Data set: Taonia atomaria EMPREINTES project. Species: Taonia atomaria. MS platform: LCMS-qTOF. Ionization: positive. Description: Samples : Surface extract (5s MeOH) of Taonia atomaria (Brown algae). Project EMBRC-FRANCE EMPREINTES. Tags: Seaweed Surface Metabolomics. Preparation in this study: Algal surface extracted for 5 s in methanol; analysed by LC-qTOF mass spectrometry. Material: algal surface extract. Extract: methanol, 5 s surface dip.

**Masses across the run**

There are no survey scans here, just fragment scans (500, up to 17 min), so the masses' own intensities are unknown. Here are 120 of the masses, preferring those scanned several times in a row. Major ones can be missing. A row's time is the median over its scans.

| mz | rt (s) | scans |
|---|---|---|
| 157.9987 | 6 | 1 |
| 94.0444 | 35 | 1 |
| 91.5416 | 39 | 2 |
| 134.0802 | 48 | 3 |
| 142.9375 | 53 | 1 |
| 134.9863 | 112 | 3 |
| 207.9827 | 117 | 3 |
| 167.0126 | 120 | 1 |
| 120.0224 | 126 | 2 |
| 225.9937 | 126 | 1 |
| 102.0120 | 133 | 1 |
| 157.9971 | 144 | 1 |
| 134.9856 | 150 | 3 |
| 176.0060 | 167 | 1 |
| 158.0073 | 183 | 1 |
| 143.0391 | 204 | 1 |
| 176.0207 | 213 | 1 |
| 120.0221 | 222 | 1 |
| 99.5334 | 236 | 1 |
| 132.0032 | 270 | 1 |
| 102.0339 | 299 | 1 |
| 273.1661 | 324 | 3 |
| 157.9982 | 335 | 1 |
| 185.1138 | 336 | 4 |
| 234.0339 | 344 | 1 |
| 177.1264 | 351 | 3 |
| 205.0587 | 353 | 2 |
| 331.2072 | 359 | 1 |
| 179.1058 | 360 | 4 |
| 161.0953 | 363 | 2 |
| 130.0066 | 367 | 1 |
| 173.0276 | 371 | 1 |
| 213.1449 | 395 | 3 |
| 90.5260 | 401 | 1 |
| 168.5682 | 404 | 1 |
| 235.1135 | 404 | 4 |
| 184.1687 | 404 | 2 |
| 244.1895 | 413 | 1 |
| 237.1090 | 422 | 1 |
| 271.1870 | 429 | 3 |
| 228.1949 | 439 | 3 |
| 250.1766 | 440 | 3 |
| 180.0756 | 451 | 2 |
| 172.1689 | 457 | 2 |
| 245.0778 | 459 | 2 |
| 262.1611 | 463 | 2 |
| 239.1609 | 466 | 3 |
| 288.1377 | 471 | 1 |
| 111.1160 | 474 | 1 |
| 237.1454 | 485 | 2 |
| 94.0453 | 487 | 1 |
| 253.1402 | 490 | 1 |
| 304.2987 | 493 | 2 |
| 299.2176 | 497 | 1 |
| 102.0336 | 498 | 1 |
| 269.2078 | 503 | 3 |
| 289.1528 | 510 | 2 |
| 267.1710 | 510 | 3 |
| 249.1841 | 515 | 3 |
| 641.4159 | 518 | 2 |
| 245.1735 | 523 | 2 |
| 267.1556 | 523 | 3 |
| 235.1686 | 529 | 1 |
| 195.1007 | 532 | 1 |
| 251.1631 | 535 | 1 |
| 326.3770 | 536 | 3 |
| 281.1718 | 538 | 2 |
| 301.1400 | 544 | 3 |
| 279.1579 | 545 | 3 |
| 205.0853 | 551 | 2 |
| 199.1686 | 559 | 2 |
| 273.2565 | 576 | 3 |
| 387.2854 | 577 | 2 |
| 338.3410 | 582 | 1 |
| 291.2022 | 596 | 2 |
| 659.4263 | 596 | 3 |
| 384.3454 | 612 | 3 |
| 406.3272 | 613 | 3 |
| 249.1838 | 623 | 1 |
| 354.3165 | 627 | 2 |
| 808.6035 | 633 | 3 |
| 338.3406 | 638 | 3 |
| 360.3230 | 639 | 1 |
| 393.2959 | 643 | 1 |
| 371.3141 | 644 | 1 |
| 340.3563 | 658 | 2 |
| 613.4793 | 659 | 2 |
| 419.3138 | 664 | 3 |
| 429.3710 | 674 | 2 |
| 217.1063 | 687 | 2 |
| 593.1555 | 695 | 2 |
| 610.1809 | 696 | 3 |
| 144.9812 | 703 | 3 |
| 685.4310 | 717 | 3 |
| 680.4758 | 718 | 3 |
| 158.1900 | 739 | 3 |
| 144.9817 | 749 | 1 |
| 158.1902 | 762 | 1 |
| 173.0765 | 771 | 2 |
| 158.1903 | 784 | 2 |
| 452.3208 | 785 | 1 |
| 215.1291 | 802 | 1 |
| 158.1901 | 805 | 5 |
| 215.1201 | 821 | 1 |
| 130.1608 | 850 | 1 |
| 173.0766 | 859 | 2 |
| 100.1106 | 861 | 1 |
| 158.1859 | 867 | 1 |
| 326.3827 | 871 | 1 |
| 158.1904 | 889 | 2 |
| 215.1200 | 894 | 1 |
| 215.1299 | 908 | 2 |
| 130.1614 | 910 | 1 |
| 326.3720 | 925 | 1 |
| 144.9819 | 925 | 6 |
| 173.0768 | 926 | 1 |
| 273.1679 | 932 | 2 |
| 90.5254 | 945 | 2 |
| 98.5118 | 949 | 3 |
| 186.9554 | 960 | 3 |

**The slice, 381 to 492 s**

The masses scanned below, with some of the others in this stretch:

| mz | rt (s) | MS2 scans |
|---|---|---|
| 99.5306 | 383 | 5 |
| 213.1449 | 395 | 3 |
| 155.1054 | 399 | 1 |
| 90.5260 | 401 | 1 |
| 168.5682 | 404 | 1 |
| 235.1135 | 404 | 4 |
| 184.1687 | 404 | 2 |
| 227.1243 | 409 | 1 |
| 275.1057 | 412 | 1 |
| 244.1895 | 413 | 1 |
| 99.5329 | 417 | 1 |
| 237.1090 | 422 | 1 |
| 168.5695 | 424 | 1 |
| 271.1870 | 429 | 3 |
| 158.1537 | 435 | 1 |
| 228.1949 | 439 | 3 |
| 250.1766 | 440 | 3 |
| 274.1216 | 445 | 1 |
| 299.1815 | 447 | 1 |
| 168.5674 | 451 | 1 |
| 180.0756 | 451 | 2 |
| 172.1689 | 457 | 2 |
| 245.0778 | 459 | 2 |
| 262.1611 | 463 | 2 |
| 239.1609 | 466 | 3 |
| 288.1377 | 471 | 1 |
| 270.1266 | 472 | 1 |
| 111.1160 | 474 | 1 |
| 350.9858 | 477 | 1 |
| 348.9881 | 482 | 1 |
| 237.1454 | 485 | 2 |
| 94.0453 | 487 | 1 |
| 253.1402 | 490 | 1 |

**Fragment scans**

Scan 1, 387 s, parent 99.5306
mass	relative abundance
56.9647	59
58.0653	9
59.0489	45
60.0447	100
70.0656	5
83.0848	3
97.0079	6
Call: No formula scored well. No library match.

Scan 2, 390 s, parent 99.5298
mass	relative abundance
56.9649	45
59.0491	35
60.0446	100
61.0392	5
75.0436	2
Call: No formula scored well. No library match.

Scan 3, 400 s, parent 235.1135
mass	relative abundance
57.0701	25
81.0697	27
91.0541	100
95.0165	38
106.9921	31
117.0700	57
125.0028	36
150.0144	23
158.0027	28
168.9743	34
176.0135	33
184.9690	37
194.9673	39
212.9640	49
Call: By mass alone: 117.0700 C9H9+, 91.0541 C7H7+, 81.0697 C6H9+, 57.0701 C4H9+. Commonly read as 91.0541 (benzyl or tropylium), though other structures fit. No formula scored well. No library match.

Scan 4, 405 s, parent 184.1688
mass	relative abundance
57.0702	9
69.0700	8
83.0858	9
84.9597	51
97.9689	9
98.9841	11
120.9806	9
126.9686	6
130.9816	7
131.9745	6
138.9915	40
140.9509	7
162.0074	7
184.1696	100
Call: Tentative composition C11H22NO+. Much of the strong signal is not assigned to this ion.

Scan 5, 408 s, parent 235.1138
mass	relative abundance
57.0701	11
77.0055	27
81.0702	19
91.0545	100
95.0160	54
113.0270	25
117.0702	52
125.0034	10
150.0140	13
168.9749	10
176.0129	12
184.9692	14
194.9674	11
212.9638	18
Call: Tentative composition C14H19OS+. (p = 0.59).
Peaks: 57.0701 C4H9+ | 77.0055 C2H5OS+ | 81.0702 C6H9+ | 91.0545 C7H7+ | 117.0702 C9H9+

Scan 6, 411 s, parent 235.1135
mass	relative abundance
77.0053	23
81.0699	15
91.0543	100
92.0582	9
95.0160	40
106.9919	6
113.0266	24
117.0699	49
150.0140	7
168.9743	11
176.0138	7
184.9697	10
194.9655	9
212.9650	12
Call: Tentative composition C14H19OS+. (p = 0.59).
Peaks: 77.0053 C2H5OS+ | 81.0699 C6H9+ | 91.0543 C7H7+ | 117.0699 C9H9+

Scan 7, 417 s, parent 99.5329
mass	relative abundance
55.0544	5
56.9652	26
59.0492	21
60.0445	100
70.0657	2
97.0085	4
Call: No formula scored well. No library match.

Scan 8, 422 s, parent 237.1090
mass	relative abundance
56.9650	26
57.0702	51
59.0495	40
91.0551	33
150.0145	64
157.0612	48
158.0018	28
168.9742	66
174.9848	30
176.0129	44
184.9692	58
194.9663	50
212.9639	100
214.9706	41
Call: By mass alone: 59.0495 C3H7O+, 57.0702 C4H9+. No formula scored well. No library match.

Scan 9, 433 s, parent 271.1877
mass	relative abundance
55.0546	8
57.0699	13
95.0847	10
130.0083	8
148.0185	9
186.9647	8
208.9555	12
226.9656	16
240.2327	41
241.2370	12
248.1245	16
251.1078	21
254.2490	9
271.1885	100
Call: By mass alone: 57.0699 C4H9+, 55.0546 C4H7+. No formula scored well. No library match.

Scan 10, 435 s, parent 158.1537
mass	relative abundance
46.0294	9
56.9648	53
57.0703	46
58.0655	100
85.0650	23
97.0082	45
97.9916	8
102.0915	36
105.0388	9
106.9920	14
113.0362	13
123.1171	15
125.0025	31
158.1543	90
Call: Tentative composition C9H20NO+. This scan alone may not settle the call. (p = 0.79).
Possible structures for C9H19NO [M+H]+ (probability): 2,2,6,6-Tetramethyl-4-piperidinol, CC1(C)CC(O)CC(C)(C)N1, p=0.24 | something else, p=0.76
Peaks: 46.0294 CH4NO+ | 57.0703 C4H9+ | 58.0655 C3H8N+ | 85.0650 C5H9O+ loss of C4H11N | 102.0915 C5H12NO+ loss of C4H8 | 123.1171 C9H15+ loss of H2O + NH3 | 158.1543 precursor

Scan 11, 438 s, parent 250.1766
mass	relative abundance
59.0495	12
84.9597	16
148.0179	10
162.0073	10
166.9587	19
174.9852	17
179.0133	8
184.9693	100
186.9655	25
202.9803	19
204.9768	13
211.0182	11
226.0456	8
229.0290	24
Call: The ion is C13H25NNaO2+. This ion alone may not settle the call. Much of the strong signal is not assigned to this ion.

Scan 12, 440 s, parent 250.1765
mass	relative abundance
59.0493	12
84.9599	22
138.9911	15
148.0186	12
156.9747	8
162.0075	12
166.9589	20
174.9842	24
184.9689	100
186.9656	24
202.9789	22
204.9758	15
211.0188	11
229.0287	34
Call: The ion is C13H25NNaO2+. This ion alone may not settle the call. Much of the strong signal is not assigned to this ion.

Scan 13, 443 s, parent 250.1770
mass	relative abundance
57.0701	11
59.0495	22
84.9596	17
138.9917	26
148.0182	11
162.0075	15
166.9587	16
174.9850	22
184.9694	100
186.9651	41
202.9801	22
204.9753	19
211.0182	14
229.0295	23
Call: The ion is C13H25NNaO2+. This ion alone may not settle the call. Much of the strong signal is not assigned to this ion.

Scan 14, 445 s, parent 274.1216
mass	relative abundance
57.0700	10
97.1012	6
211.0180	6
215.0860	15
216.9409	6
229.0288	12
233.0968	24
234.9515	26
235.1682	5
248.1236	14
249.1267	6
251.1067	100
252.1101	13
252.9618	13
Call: By mass alone: 97.1012 C7H13+, 57.0700 C4H9+. No formula scored well. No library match.

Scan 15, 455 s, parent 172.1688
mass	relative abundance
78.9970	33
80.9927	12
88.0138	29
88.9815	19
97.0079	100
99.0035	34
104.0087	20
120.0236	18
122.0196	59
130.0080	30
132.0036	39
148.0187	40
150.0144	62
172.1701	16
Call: Tentative composition C10H22NO+. Much of the strong signal is not assigned to this ion.

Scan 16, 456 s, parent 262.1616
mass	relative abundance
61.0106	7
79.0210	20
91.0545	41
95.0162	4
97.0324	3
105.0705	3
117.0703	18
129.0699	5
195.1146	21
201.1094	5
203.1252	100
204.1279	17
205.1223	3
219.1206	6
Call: By mass alone: 129.0699 C10H9+, 117.0703 C9H9+, 91.0545 C7H7+. Commonly read as 91.0545 (benzyl or tropylium), though other structures fit. No formula scored well. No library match.

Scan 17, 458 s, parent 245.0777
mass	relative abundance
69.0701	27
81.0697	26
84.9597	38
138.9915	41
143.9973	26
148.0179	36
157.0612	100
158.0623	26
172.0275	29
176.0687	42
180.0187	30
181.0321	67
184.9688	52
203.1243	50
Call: Tentative composition C12H14NaO4+. Much of the strong signal is not assigned to this ion.

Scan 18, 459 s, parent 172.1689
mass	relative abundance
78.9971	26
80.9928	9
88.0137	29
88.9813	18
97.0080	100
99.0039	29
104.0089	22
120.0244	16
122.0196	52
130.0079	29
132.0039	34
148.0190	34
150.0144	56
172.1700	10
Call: Tentative composition C10H22NO+. Much of the strong signal is not assigned to this ion.

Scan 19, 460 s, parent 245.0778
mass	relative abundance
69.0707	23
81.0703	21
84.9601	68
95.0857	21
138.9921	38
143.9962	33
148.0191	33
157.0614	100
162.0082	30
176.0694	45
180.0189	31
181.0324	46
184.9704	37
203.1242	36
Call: Tentative composition C12H14NaO4+. Much of the strong signal is not assigned to this ion.

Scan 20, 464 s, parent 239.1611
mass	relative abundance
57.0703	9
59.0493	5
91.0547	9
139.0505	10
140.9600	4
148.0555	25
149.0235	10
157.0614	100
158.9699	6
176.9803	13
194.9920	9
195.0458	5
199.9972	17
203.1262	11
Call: Tentative composition C14H23O3+. The call may need more than this one scan. Much of the strong signal is not assigned to this ion.

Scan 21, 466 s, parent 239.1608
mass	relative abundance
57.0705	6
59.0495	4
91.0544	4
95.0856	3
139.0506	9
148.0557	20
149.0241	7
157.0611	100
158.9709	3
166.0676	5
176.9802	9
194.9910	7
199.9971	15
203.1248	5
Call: Tentative composition C12H24NaO3+. The call may need more than this one scan. Much of the strong signal is not assigned to this ion.

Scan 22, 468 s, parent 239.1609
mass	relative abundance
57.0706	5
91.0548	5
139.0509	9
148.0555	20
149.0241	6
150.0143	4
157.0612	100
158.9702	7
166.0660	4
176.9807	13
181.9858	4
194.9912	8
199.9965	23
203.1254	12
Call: Tentative composition C14H23O3+. The call may need more than this one scan. Much of the strong signal is not assigned to this ion.

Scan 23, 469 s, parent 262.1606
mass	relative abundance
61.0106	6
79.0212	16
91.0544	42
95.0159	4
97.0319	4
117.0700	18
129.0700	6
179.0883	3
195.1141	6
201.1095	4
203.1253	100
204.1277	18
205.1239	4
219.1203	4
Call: By mass alone: 129.0700 C10H9+, 117.0700 C9H9+, 91.0544 C7H7+. Commonly read as 91.0544 (benzyl or tropylium), though other structures fit. No formula scored well. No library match.

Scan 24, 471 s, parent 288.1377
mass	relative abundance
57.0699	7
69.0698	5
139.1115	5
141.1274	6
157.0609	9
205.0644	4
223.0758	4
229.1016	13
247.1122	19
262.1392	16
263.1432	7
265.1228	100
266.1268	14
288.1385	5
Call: By mass alone: 69.0698 C5H9+, 57.0699 C4H9+. No formula scored well. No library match.

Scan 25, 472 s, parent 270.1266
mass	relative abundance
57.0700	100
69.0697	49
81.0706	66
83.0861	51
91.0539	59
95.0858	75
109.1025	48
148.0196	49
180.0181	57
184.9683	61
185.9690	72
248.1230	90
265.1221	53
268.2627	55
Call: By mass alone: 109.1025 C8H13+, 95.0858 C7H11+, 91.0539 C7H7+, 83.0861 C6H11+, 81.0706 C6H9+, 69.0697 C5H9+, 57.0700 C4H9+. Commonly read as 91.0539 (benzyl or tropylium), though other structures fit. No formula scored well. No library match.

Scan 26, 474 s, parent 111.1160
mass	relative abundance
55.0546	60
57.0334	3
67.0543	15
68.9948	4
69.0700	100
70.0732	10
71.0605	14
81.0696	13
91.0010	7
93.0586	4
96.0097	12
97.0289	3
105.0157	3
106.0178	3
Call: Losses from the precursor: C3H6 to 69.0700, C4H8 to 55.0546. Tentative formulas, best first: C8H15+, score 0.57. If C8H15+: fragment formulas: 81.0696 C6H9+, 69.0700 C5H9+, 67.0543 C5H7+, 55.0546 C4H7+. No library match.

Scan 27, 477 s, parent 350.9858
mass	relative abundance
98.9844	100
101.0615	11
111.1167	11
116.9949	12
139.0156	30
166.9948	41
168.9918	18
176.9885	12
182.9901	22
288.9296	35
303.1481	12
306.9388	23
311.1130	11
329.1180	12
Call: By mass alone: 111.1167 C8H15+. No formula scored well. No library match.

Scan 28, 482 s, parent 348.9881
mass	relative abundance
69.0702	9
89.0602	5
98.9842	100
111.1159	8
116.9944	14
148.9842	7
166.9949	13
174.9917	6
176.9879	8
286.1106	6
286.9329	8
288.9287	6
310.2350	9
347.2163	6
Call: By mass alone: 111.1159 C8H15+, 89.0602 C4H9O2+, 69.0702 C5H9+. No formula scored well. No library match.

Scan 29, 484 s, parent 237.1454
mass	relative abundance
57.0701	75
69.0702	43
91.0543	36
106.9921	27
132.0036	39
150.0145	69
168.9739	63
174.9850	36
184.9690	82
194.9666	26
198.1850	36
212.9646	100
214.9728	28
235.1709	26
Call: Tentative composition C12H22NaO3+. The call may need more than this one scan. Much of the strong signal is not assigned to this ion.

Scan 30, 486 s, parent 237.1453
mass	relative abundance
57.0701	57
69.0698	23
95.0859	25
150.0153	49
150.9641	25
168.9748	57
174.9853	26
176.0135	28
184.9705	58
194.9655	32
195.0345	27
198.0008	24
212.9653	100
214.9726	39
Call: Tentative composition C14H21O3+. The call may need more than this one scan. Much of the strong signal is not assigned to this ion.

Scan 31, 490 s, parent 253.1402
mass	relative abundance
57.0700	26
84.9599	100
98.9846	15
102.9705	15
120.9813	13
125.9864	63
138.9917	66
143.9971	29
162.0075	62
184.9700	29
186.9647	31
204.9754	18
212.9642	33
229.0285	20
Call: Tentative composition C12H22NaO4+. The call may need more than this one scan. Much of the strong signal is not assigned to this ion.

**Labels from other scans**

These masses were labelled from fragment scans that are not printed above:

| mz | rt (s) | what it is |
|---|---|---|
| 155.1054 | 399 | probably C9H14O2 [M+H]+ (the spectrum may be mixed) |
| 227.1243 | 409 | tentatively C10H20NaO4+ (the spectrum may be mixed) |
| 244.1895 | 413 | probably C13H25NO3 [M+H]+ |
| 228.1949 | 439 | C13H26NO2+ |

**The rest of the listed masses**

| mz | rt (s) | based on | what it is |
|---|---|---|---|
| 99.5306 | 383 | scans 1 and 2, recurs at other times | unlabelled (perhaps background, or a peak's tail) |
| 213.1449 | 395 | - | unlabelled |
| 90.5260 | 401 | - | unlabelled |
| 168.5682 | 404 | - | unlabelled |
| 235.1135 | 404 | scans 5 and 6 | tentatively C14H19OS+ |
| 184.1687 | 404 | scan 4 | tentatively C11H22NO+ (the spectrum may be mixed) |
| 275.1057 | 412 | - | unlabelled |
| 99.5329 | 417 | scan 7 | unlabelled |
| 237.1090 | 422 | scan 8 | unlabelled |
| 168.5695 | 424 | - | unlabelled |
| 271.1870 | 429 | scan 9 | unlabelled |
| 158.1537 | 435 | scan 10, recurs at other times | tentatively C9H20NO+ (perhaps background, or a peak's tail) |
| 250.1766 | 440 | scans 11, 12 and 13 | probably C13H25NNaO2+ (the spectrum may be mixed) |
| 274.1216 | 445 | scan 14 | unlabelled |
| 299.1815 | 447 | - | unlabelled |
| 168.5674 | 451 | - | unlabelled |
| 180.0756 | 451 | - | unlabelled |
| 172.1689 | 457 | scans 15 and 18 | tentatively C10H22NO+ (the spectrum may be mixed) |
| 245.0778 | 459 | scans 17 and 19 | tentatively C12H14NaO4+ (the spectrum may be mixed) |
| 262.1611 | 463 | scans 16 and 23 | unlabelled |
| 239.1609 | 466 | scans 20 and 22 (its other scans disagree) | tentatively C14H23O3+ (the spectrum may be mixed) |
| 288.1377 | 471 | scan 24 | unlabelled |
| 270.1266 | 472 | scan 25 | unlabelled |
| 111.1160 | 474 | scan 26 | unlabelled |
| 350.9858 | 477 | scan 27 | unlabelled |
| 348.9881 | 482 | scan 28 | unlabelled |
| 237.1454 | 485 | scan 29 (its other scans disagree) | tentatively C12H22NaO3+ (the spectrum may be mixed) |
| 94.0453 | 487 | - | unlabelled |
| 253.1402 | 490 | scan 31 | tentatively C12H22NaO4+ (the spectrum may be mixed) |